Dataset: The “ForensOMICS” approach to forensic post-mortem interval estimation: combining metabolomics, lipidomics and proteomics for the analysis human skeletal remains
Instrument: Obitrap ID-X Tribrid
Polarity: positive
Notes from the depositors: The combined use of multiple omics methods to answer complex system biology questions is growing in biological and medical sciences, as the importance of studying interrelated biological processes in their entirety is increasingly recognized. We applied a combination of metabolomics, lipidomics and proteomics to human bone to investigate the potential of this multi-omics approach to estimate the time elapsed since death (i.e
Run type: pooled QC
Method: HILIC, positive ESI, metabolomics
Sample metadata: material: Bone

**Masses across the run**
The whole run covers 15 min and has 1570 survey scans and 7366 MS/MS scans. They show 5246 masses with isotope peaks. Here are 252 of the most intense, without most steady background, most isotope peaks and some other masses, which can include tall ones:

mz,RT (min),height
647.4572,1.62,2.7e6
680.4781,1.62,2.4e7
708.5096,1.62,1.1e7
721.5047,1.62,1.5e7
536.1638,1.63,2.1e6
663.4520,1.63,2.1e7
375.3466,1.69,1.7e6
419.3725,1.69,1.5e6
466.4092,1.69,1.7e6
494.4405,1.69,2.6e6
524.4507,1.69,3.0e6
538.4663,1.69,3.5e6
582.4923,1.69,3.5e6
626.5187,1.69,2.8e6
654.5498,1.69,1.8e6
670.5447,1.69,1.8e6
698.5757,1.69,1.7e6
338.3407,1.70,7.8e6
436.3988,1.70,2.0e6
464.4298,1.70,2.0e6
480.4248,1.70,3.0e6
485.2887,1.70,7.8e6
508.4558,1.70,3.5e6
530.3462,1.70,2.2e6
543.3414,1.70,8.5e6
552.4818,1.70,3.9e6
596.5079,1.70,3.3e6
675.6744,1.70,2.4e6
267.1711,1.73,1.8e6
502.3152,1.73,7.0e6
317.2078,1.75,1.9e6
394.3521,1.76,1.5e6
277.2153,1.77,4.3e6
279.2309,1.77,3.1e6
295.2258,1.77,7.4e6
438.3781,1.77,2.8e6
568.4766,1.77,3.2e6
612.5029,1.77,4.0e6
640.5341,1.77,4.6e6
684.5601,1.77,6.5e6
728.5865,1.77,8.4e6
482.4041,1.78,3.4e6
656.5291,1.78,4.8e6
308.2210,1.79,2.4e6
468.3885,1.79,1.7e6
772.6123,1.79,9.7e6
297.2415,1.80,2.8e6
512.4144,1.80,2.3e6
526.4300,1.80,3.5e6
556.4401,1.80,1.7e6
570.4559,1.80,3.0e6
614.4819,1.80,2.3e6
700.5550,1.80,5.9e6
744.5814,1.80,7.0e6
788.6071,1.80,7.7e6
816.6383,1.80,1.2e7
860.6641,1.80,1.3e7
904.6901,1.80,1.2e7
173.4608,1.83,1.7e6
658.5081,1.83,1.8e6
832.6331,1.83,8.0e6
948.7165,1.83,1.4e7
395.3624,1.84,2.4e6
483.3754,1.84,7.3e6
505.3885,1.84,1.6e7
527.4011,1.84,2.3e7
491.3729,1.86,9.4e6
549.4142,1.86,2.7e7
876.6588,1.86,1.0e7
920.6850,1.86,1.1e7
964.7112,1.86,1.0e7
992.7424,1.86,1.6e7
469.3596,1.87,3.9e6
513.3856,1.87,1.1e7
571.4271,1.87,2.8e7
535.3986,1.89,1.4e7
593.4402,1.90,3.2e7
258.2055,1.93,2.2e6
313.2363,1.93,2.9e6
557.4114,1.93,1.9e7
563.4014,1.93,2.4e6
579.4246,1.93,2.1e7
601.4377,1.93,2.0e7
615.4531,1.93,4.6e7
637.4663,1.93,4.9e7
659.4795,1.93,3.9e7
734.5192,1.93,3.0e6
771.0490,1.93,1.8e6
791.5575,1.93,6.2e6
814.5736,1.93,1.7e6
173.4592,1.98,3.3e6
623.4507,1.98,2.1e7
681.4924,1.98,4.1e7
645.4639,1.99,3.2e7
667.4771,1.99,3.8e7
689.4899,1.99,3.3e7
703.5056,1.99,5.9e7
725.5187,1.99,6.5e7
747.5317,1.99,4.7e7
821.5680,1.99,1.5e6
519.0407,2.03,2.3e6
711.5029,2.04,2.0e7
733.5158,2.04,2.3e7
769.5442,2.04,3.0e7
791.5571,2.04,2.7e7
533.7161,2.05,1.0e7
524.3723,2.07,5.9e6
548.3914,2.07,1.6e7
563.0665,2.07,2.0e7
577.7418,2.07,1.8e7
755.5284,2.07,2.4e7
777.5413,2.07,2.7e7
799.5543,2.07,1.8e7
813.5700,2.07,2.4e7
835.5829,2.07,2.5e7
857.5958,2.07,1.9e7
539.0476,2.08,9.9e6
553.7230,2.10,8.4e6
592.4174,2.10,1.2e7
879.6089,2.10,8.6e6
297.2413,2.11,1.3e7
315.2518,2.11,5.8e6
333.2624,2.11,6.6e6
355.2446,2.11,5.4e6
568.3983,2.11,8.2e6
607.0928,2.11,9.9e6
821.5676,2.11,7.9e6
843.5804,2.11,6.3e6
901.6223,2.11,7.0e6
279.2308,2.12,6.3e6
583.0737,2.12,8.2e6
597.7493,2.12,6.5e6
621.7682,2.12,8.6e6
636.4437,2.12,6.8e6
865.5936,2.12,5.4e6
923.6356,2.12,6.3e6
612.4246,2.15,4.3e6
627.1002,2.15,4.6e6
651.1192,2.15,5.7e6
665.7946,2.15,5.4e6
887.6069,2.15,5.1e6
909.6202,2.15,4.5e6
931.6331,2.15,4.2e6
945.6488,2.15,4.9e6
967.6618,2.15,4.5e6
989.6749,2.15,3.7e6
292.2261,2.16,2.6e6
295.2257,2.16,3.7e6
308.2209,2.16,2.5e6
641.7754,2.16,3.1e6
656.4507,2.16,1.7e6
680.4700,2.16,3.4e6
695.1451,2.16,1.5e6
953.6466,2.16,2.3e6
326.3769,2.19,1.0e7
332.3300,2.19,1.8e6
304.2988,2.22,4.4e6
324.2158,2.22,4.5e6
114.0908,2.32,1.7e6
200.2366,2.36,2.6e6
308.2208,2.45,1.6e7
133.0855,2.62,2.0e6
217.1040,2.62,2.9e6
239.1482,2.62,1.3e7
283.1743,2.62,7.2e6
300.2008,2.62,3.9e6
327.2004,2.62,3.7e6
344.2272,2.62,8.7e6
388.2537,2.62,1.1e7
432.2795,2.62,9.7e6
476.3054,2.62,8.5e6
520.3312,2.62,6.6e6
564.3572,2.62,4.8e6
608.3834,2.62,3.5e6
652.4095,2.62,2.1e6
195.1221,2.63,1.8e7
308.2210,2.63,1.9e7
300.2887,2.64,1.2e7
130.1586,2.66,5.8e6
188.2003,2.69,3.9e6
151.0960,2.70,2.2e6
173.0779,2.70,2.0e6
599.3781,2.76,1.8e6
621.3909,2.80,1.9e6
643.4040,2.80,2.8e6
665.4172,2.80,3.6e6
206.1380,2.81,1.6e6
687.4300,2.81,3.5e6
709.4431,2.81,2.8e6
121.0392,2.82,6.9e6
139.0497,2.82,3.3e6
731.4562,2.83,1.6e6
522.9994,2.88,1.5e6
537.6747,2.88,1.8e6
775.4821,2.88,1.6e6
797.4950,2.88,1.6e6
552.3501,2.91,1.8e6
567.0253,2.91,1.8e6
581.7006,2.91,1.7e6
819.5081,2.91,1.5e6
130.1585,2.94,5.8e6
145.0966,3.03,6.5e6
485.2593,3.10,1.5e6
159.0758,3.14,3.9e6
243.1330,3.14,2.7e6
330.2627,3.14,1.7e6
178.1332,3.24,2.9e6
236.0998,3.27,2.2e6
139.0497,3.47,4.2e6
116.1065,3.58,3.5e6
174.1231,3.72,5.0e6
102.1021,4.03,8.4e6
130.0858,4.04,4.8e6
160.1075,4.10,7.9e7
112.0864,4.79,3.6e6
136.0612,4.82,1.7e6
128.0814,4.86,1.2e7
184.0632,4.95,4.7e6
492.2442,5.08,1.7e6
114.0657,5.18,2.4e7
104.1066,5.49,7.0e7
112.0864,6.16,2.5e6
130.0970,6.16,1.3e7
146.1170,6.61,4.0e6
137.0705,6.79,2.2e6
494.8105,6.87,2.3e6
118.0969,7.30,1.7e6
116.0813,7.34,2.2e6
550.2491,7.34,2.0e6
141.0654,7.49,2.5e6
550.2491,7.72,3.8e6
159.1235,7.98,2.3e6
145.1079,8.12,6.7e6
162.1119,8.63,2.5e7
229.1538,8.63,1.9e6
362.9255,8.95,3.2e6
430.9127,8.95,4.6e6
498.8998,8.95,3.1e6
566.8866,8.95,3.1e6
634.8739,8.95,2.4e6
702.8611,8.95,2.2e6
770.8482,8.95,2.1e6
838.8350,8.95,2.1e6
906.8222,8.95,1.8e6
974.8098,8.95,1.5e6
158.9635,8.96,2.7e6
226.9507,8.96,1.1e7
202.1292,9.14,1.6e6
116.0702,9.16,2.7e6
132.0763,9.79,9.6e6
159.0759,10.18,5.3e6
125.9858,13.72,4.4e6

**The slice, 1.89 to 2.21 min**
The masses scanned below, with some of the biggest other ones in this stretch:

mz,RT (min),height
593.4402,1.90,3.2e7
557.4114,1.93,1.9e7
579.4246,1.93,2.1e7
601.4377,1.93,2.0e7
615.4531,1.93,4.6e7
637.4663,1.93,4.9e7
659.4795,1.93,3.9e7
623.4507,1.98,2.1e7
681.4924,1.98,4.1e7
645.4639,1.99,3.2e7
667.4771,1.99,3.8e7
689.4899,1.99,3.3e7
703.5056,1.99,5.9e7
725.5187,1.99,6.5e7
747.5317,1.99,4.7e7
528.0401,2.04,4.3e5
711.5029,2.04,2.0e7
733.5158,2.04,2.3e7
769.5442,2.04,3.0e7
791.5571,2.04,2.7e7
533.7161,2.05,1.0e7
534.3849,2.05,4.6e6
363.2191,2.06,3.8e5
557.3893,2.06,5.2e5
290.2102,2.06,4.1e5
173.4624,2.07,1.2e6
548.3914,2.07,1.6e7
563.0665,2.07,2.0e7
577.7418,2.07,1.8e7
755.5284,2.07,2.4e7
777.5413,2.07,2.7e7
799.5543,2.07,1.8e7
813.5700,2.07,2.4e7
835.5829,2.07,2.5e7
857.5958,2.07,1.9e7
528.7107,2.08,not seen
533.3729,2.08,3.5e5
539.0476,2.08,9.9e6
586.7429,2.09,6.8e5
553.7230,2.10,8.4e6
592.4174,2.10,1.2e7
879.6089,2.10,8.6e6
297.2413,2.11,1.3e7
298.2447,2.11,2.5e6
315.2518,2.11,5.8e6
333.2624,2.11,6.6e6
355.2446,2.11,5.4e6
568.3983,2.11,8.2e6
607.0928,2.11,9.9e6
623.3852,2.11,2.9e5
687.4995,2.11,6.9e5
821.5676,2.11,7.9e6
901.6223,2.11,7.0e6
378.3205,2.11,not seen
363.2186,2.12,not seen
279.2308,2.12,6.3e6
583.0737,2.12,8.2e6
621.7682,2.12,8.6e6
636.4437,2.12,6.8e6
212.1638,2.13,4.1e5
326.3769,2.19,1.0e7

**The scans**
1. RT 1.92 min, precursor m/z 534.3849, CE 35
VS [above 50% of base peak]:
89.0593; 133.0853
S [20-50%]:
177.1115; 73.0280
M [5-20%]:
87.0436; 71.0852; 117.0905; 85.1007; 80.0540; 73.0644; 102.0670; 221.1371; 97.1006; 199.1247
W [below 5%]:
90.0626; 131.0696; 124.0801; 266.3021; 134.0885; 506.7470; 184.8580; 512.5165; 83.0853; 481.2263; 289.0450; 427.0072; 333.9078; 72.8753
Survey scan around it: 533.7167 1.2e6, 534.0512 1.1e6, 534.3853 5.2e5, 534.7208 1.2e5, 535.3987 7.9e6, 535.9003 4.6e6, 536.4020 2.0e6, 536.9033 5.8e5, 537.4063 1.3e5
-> No confident match or formula. The spectrum may be mixed.

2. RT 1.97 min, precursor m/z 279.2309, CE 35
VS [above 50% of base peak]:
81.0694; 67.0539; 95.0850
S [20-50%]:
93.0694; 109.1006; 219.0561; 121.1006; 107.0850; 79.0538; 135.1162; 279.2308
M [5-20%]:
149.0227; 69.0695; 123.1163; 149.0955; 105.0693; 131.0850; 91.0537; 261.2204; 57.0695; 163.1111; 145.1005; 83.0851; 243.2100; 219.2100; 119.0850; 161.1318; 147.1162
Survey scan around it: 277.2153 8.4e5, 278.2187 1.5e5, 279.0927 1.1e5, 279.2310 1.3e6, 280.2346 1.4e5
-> Ion formula C18H31O2+; adduct and structure open. Likely class: Fatty Acyls.
Fragment ions:
57.0695 C4H9+
67.0539 C5H7+
69.0695 C5H9+
79.0538 C6H7+
81.0694 C6H9+
83.0851 C6H11+
91.0537 C7H7+
93.0694 C7H9+
95.0850 C7H11+
105.0693 C8H9+
107.0850 C8H11+
109.1006 C8H13+
119.0850 C9H11+
121.1006 C9H13+
123.1163 C9H15+
131.0850 C10H11+
135.1162 C10H15+
145.1005 C11H13+
147.1162 C11H15+
149.0955 C10H13O+
161.1318 C12H17+
163.1111 C11H15O+
219.2100 C16H27+ loss of C2H4O2
243.2100 C18H27+ loss of 2 H2O
261.2204 C18H29O+ loss of H2O
279.2308 precursor

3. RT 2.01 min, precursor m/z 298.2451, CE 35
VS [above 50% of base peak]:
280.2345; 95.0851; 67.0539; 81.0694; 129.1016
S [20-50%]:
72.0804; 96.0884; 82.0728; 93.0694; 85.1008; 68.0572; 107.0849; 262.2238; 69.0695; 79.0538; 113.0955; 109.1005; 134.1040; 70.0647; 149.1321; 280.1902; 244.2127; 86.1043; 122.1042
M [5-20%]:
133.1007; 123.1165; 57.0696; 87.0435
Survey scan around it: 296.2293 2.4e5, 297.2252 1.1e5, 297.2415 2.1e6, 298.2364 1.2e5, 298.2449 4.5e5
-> Precursor loses H2O to 280.2345, 2 H2O to 262.2238, 3 H2O to 244.2127.

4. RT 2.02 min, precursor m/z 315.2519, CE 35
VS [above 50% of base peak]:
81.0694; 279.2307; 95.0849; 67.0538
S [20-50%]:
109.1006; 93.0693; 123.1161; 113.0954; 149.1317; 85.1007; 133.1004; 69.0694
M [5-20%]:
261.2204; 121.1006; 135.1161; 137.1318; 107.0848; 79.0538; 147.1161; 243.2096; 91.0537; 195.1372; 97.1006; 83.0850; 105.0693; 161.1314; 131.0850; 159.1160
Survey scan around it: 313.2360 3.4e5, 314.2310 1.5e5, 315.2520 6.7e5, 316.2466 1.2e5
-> Likely formula C18H34O4 ([M+H]+, ion C18H35O4+).
Fragment ions:
67.0538 C5H7+
69.0694 C5H9+
79.0538 C6H7+
81.0694 C6H9+
83.0850 C6H11+
85.1007 C6H13+
91.0537 C7H7+
93.0693 C7H9+
95.0849 C7H11+
97.1006 C7H13+
105.0693 C8H9+
107.0848 C8H11+
109.1006 C8H13+
113.0954 C7H13O+
121.1006 C9H13+
123.1161 C9H15+
131.0850 C10H11+
133.1004 C10H13+
135.1161 C10H15+
137.1318 C10H17+
147.1161 C11H15+
149.1317 C11H17+
159.1160 C12H15+
161.1314 C12H17+
243.2096 C18H27+
261.2204 C18H29O+ loss of 3 H2O
279.2307 C18H31O2+ loss of 2 H2O

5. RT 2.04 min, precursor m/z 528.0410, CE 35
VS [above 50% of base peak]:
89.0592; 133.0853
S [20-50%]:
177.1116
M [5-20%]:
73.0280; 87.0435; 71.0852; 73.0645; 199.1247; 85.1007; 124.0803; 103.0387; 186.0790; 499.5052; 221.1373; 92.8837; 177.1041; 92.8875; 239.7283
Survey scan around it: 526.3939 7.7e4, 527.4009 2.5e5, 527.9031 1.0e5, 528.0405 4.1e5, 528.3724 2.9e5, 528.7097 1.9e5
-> Reads as multiply charged ion. Another ion of the same compound would help confirm this. The spectrum may be mixed.

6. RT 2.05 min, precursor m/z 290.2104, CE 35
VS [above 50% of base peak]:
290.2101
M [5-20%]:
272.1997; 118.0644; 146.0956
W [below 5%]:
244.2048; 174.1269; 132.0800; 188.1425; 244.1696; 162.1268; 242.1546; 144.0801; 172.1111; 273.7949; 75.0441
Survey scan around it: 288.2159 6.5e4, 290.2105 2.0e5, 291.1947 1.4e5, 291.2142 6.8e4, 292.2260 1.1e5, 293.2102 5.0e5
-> Ion formula C18H28NO2+; adduct and structure open.
Fragment ions:
75.0441 C3H7O2+
118.0644 C8H8N+
132.0800 C9H10N+
144.0801 C10H10N+
146.0956 C10H12N+
162.1268 C11H16N+
172.1111 C12H14N+
174.1269 C12H16N+
188.1425 C13H18N+
244.2048 C17H26N+ loss of CH2O2
272.1997 C18H26NO+ loss of H2O
290.2101 precursor

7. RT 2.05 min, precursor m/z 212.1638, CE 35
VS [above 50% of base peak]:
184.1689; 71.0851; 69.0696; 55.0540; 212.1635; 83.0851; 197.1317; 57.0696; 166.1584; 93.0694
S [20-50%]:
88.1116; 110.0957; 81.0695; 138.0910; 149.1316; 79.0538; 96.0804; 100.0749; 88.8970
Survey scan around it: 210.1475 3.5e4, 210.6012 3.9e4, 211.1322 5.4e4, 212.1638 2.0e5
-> Ion formula C12H22NO2+; adduct and structure open.
Fragment ions:
55.0540 C4H7+
57.0696 C4H9+
69.0696 C5H9+
71.0851 C5H11+
79.0538 C6H7+
81.0695 C6H9+
83.0851 C6H11+
88.1116 C5H14N+
93.0694 C7H9+
96.0804 C6H10N+
100.0749 C5H10NO+
110.0957 C7H12N+
138.0910 C8H12NO+ loss of C4H10O
149.1316 C11H17+ loss of CH5NO2
166.1584 C11H20N+ loss of CH2O2
184.1689 C11H22NO+ loss of CO
212.1635 precursor

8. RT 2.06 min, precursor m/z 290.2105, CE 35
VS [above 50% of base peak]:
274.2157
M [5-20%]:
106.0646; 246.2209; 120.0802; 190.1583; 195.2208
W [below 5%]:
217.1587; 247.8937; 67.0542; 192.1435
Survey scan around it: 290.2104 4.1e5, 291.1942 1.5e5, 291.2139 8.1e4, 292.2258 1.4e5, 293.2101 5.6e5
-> Ion formula C18H28NO2+; adduct and structure open.

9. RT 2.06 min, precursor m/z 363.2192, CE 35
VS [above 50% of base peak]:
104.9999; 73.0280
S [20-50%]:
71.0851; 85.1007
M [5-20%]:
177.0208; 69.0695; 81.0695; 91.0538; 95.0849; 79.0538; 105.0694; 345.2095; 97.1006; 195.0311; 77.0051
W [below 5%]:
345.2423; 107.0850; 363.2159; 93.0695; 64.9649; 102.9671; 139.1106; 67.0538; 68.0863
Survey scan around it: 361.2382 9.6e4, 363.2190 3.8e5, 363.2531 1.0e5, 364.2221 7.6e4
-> Best ion formula, uncertain: C18H35O5S+.
Candidates for C18H34O5S [M+H]+, with the chance of each:
CCCCCCCCCCCCOC(=O)CCS(=O)CCC(=O)O (in silico), p=0.17
none of these, p=0.83
Fragment ions:
69.0695 C5H9+
71.0851 C5H11+
73.0280 C3H5O2+
77.0051 C2H5OS+
79.0538 C6H7+
81.0695 C6H9+
85.1007 C6H13+
91.0538 C7H7+
93.0695 C7H9+
95.0849 C7H11+
97.1006 C7H13+
104.9999 C3H5O2S+
105.0694 C8H9+
107.0850 C8H11+
177.0208 C6H9O4S+
195.0311 C6H11O5S+
363.2159 precursor

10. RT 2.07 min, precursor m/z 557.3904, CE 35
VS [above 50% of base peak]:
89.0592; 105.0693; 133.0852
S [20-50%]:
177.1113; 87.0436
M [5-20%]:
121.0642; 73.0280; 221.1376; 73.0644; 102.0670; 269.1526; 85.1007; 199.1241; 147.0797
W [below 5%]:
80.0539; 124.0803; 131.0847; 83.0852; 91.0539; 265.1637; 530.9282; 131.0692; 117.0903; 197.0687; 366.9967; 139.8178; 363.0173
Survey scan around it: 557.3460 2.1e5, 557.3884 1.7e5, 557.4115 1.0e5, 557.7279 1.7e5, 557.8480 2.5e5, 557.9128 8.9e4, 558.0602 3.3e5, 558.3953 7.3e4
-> Reads as multiply charged ion. Another ion of the same compound would help confirm this. The spectrum may be mixed.

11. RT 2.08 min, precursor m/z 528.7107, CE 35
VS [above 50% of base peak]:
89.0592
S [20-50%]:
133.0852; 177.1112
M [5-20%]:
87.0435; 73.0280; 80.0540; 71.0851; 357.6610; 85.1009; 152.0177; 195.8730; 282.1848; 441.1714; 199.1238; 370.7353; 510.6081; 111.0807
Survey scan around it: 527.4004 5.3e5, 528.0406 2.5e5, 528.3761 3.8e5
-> Unknown.

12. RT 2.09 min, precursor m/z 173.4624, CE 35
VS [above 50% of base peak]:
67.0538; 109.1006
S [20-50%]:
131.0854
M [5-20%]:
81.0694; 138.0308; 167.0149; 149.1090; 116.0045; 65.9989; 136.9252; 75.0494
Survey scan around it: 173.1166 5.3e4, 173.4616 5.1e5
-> Unassigned.

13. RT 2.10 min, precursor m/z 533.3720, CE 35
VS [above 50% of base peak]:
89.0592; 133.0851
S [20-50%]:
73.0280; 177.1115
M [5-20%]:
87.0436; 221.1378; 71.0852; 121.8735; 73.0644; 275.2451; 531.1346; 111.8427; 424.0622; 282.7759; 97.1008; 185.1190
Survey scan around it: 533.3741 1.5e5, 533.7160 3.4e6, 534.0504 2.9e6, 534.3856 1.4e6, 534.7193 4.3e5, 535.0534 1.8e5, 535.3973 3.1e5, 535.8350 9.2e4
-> No confident match or formula. The spectrum may be mixed.

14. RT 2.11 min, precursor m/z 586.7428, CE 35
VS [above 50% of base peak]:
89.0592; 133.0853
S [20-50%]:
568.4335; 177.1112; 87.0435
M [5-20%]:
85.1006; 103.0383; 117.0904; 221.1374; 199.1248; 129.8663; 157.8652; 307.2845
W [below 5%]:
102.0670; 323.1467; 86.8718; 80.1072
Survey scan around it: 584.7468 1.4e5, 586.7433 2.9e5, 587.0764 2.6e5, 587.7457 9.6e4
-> Not annotated.

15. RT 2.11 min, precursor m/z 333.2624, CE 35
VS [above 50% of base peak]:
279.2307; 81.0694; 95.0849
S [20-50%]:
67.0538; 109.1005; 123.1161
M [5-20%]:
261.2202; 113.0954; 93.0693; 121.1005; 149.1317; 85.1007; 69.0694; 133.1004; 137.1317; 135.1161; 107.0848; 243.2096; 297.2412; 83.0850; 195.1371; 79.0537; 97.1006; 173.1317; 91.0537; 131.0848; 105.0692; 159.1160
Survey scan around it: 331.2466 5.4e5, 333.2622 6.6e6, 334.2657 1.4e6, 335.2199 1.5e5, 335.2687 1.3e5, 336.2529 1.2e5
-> Ion formula C18H37O5+; adduct and structure open.
Fragment ions:
67.0538 C5H7+
69.0694 C5H9+
79.0537 C6H7+
81.0694 C6H9+
83.0850 C6H11+
85.1007 C6H13+
91.0537 C7H7+
93.0693 C7H9+
95.0849 C7H11+
97.1006 C7H13+
105.0692 C8H9+
107.0848 C8H11+
109.1005 C8H13+
113.0954 C7H13O+
121.1005 C9H13+
123.1161 C9H15+
131.0848 C10H11+
133.1004 C10H13+
135.1161 C10H15+
137.1317 C10H17+
149.1317 C11H17+
159.1160 C12H15+
173.1317 C13H17+
243.2096 C18H27+
261.2202 C18H29O+
279.2307 C18H31O2+ loss of 3 H2O
297.2412 C18H33O3+ loss of 2 H2O

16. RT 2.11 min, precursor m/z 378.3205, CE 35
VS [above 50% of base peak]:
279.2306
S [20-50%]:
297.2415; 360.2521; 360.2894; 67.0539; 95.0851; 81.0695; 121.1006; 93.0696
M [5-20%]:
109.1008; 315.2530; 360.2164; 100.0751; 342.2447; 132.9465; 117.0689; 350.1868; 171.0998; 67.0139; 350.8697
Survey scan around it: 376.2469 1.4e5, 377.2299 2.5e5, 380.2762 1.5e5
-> Best ion formula, uncertain: C20H44NO5+.
Fragment ions:
67.0539 C5H7+
81.0695 C6H9+
93.0696 C7H9+
95.0851 C7H11+
100.0751 C5H10NO+
109.1008 C8H13+
117.0689 C9H9+
121.1006 C9H13+
171.0998 C9H15O3+
279.2306 C18H31O2+
297.2415 C18H33O3+

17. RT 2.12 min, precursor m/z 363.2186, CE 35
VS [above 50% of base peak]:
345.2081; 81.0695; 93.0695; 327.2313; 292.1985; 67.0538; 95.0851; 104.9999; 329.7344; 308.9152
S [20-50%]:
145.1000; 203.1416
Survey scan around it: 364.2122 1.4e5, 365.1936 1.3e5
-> Best ion formula, uncertain: C18H35O5S+. A better scan would help confirm this.
Candidates for C18H34O5S [M+H]+, with the chance of each:
CCCCCCCCCCCCOC(=O)CCS(=O)CCC(=O)O (in silico), p=0.12
none of these, p=0.88
Fragment ions:
67.0538 C5H7+
81.0695 C6H9+
93.0695 C7H9+
95.0851 C7H11+
104.9999 C3H5O2S+
145.1000 C11H13+
345.2081 C18H33O4S+ loss of H2O

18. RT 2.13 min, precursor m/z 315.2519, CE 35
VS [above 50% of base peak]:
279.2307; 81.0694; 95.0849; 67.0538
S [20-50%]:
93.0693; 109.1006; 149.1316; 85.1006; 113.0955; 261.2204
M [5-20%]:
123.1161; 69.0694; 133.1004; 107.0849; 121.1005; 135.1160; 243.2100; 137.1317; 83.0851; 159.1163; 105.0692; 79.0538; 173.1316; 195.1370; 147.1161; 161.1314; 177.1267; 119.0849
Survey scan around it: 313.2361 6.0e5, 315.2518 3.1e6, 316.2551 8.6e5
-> Comes out with scan 15, and together they fit one molecule, C18H36O5, as [M+H]+ there and [M+H-H2O]+ here. The ion is then C18H35O4+.
Fragment ions:
67.0538 C5H7+
69.0694 C5H9+
79.0538 C6H7+
81.0694 C6H9+
83.0851 C6H11+
85.1006 C6H13+
93.0693 C7H9+
95.0849 C7H11+
105.0692 C8H9+
107.0849 C8H11+
109.1006 C8H13+
113.0955 C7H13O+
119.0849 C9H11+
121.1005 C9H13+
123.1161 C9H15+
133.1004 C10H13+
135.1160 C10H15+
137.1317 C10H17+
147.1161 C11H15+
149.1316 C11H17+
159.1163 C12H15+
161.1314 C12H17+
173.1316 C13H17+
243.2100 C18H27+
261.2204 C18H29O+ loss of 3 H2O
279.2307 C18H31O2+ loss of 2 H2O

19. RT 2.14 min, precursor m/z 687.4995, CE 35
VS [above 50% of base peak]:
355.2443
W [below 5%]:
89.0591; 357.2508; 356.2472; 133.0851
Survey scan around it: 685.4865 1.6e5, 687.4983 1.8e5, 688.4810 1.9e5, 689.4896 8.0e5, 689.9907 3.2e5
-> Elutes with scan 15, and the two masses fit one molecule, C18H36O5, as [M+H]+ there and [2M+Na]+ here. The ion is then C36H72NaO10+.
Fragment ions:
355.2443 C18H36NaO5+

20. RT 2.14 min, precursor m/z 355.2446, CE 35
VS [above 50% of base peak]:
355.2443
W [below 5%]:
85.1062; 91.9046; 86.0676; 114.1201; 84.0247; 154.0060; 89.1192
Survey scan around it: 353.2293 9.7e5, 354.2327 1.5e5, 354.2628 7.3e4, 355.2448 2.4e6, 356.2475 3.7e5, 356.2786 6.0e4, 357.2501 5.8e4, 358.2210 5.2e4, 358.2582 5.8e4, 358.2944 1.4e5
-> Comes out with scan 19, and together they fit one molecule, C18H36O5, as [2M+Na]+ there and [M+Na]+ here. That would make the ion C18H36NaO5+.

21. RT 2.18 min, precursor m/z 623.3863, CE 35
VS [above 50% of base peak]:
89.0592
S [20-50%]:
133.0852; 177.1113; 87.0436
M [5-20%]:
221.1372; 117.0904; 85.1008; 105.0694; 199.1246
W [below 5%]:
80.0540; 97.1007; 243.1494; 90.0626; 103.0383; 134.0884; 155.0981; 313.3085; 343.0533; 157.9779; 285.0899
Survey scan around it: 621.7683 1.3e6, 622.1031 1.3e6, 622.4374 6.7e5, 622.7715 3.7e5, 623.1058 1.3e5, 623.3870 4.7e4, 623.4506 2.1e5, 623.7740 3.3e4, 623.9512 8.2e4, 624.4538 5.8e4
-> No confident match or formula. The spectrum may be mixed.

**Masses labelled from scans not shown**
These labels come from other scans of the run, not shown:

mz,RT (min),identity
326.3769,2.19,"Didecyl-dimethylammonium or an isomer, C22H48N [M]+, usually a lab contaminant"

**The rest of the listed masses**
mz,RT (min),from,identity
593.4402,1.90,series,"probably a PEG-type polymer or detergent, in a series with steps of C2H4O"
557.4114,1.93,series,"probably a PEG-type polymer or detergent, in a series with steps of C2H4O"
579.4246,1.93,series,"probably a PEG-type polymer or detergent, in a series with steps of C2H4O"
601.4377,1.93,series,"probably a PEG-type polymer or detergent, in a series with steps of C2H4O"
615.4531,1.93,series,"probably a PEG-type polymer or detergent, in a series with steps of C2H4O"
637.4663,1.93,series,"probably a PEG-type polymer or detergent, in a series with steps of C2H4O"
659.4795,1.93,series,"probably a PEG-type polymer or detergent, in a series with steps of C2H4O"
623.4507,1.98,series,"probably a PEG-type polymer or detergent, in a series with steps of C2H4O"
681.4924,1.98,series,"probably a PEG-type polymer or detergent, in a series with steps of C2H4O"
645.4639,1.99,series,"probably a PEG-type polymer or detergent, in a series with steps of C2H4O"
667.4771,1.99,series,"probably a PEG-type polymer or detergent, in a series with steps of C2H4O"
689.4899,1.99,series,"probably a PEG-type polymer or detergent, in a series with steps of C2H4O"
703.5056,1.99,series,"probably a PEG-type polymer or detergent, in a series with steps of C2H4O"
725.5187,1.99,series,"probably a PEG-type polymer or detergent, in a series with steps of C2H4O"
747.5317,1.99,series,"probably a PEG-type polymer or detergent, in a series with steps of C2H4O"
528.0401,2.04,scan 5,probably a multiply charged ion
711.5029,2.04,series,"probably a PEG-type polymer or detergent, in a series with steps of C2H4O"
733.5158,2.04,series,"probably a PEG-type polymer or detergent, in a series with steps of C2H4O"
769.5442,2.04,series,"probably a PEG-type polymer or detergent, in a series with steps of C2H4O"
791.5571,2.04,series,"probably a PEG-type polymer or detergent, in a series with steps of C2H4O"
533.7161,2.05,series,"probably a PEG-type polymer or detergent, in a series with steps of C2H4O"
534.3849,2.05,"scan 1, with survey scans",probably an isotope peak of 533.7161
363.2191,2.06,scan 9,tentatively C18H35O5S+
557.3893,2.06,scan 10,probably a multiply charged ion
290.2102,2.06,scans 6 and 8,C18H28NO2+
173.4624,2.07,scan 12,no label
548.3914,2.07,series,"probably a PEG-type polymer or detergent, in a series with steps of C2H4O"
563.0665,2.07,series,"probably a PEG-type polymer or detergent, in a series with steps of C2H4O"
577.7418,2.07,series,"probably a PEG-type polymer or detergent, in a series with steps of C2H4O"
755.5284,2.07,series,"probably a PEG-type polymer or detergent, in a series with steps of C2H4O"
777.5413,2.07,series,"probably a PEG-type polymer or detergent, in a series with steps of C2H4O"
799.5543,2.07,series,"probably a PEG-type polymer or detergent, in a series with steps of C2H4O"
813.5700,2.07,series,"probably a PEG-type polymer or detergent, in a series with steps of C2H4O"
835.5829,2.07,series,"probably a PEG-type polymer or detergent, in a series with steps of C2H4O"
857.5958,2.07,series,"probably a PEG-type polymer or detergent, in a series with steps of C2H4O"
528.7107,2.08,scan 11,no label
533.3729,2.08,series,"probably a PEG-type polymer or detergent, in a series with steps of C2H4O"
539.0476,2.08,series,"probably a PEG-type polymer or detergent, in a series with steps of C2H4O"
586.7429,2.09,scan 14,no label
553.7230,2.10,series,"probably a PEG-type polymer or detergent, in a series with steps of C2H4O"
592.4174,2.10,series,"probably a PEG-type polymer or detergent, in a series with steps of C2H4O"
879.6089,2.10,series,"probably a PEG-type polymer or detergent, in a series with steps of C2H4O"
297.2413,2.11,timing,probably [M+H-2H2O]+ of the molecule that gives 687.4995 (C18H36O5)
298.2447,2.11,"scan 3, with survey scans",probably an isotope peak of 297.2413
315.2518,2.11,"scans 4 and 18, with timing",probably [M+H-H2O]+ of the molecule that gives 687.4995 (C18H36O5)
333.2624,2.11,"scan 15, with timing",probably [M+H]+ of the molecule that gives 687.4995 (C18H36O5)
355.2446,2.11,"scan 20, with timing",probably [M+Na]+ of the molecule that gives 687.4995 (C18H36O5)
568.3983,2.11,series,"probably a PEG-type polymer or detergent, in a series with steps of C2H4O"
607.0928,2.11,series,"probably a PEG-type polymer or detergent, in a series with steps of C2H4O"
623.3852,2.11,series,"probably a PEG-type polymer or detergent, in a series with steps of C2H4O"
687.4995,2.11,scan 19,probably C18H36O5 [2M+Na]+
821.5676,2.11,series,"probably a PEG-type polymer or detergent, in a series with steps of C2H4O"
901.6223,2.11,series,"probably a PEG-type polymer or detergent, in a series with steps of C2H4O"
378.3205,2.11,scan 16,"tentatively C20H44NO5+ (not in the survey scan, so doubtful)"
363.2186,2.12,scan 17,"tentatively C18H35O5S+ (not in the survey scan, so doubtful)"
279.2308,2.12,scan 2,C18H31O2+
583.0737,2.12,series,"probably a PEG-type polymer or detergent, in a series with steps of C2H4O"
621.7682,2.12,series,"probably a PEG-type polymer or detergent, in a series with steps of C2H4O"
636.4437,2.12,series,"probably a PEG-type polymer or detergent, in a series with steps of C2H4O"
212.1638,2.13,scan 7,C12H22NO2+

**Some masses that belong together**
- At 2.11 min, 5 masses probably come from one molecule, C18H36O5: 687.4995 [2M+Na]+, 333.2624 [M+H]+, 355.2446 [M+Na]+, 315.2518 [M+H-H2O]+ and 297.2413 [M+H-2H2O]+.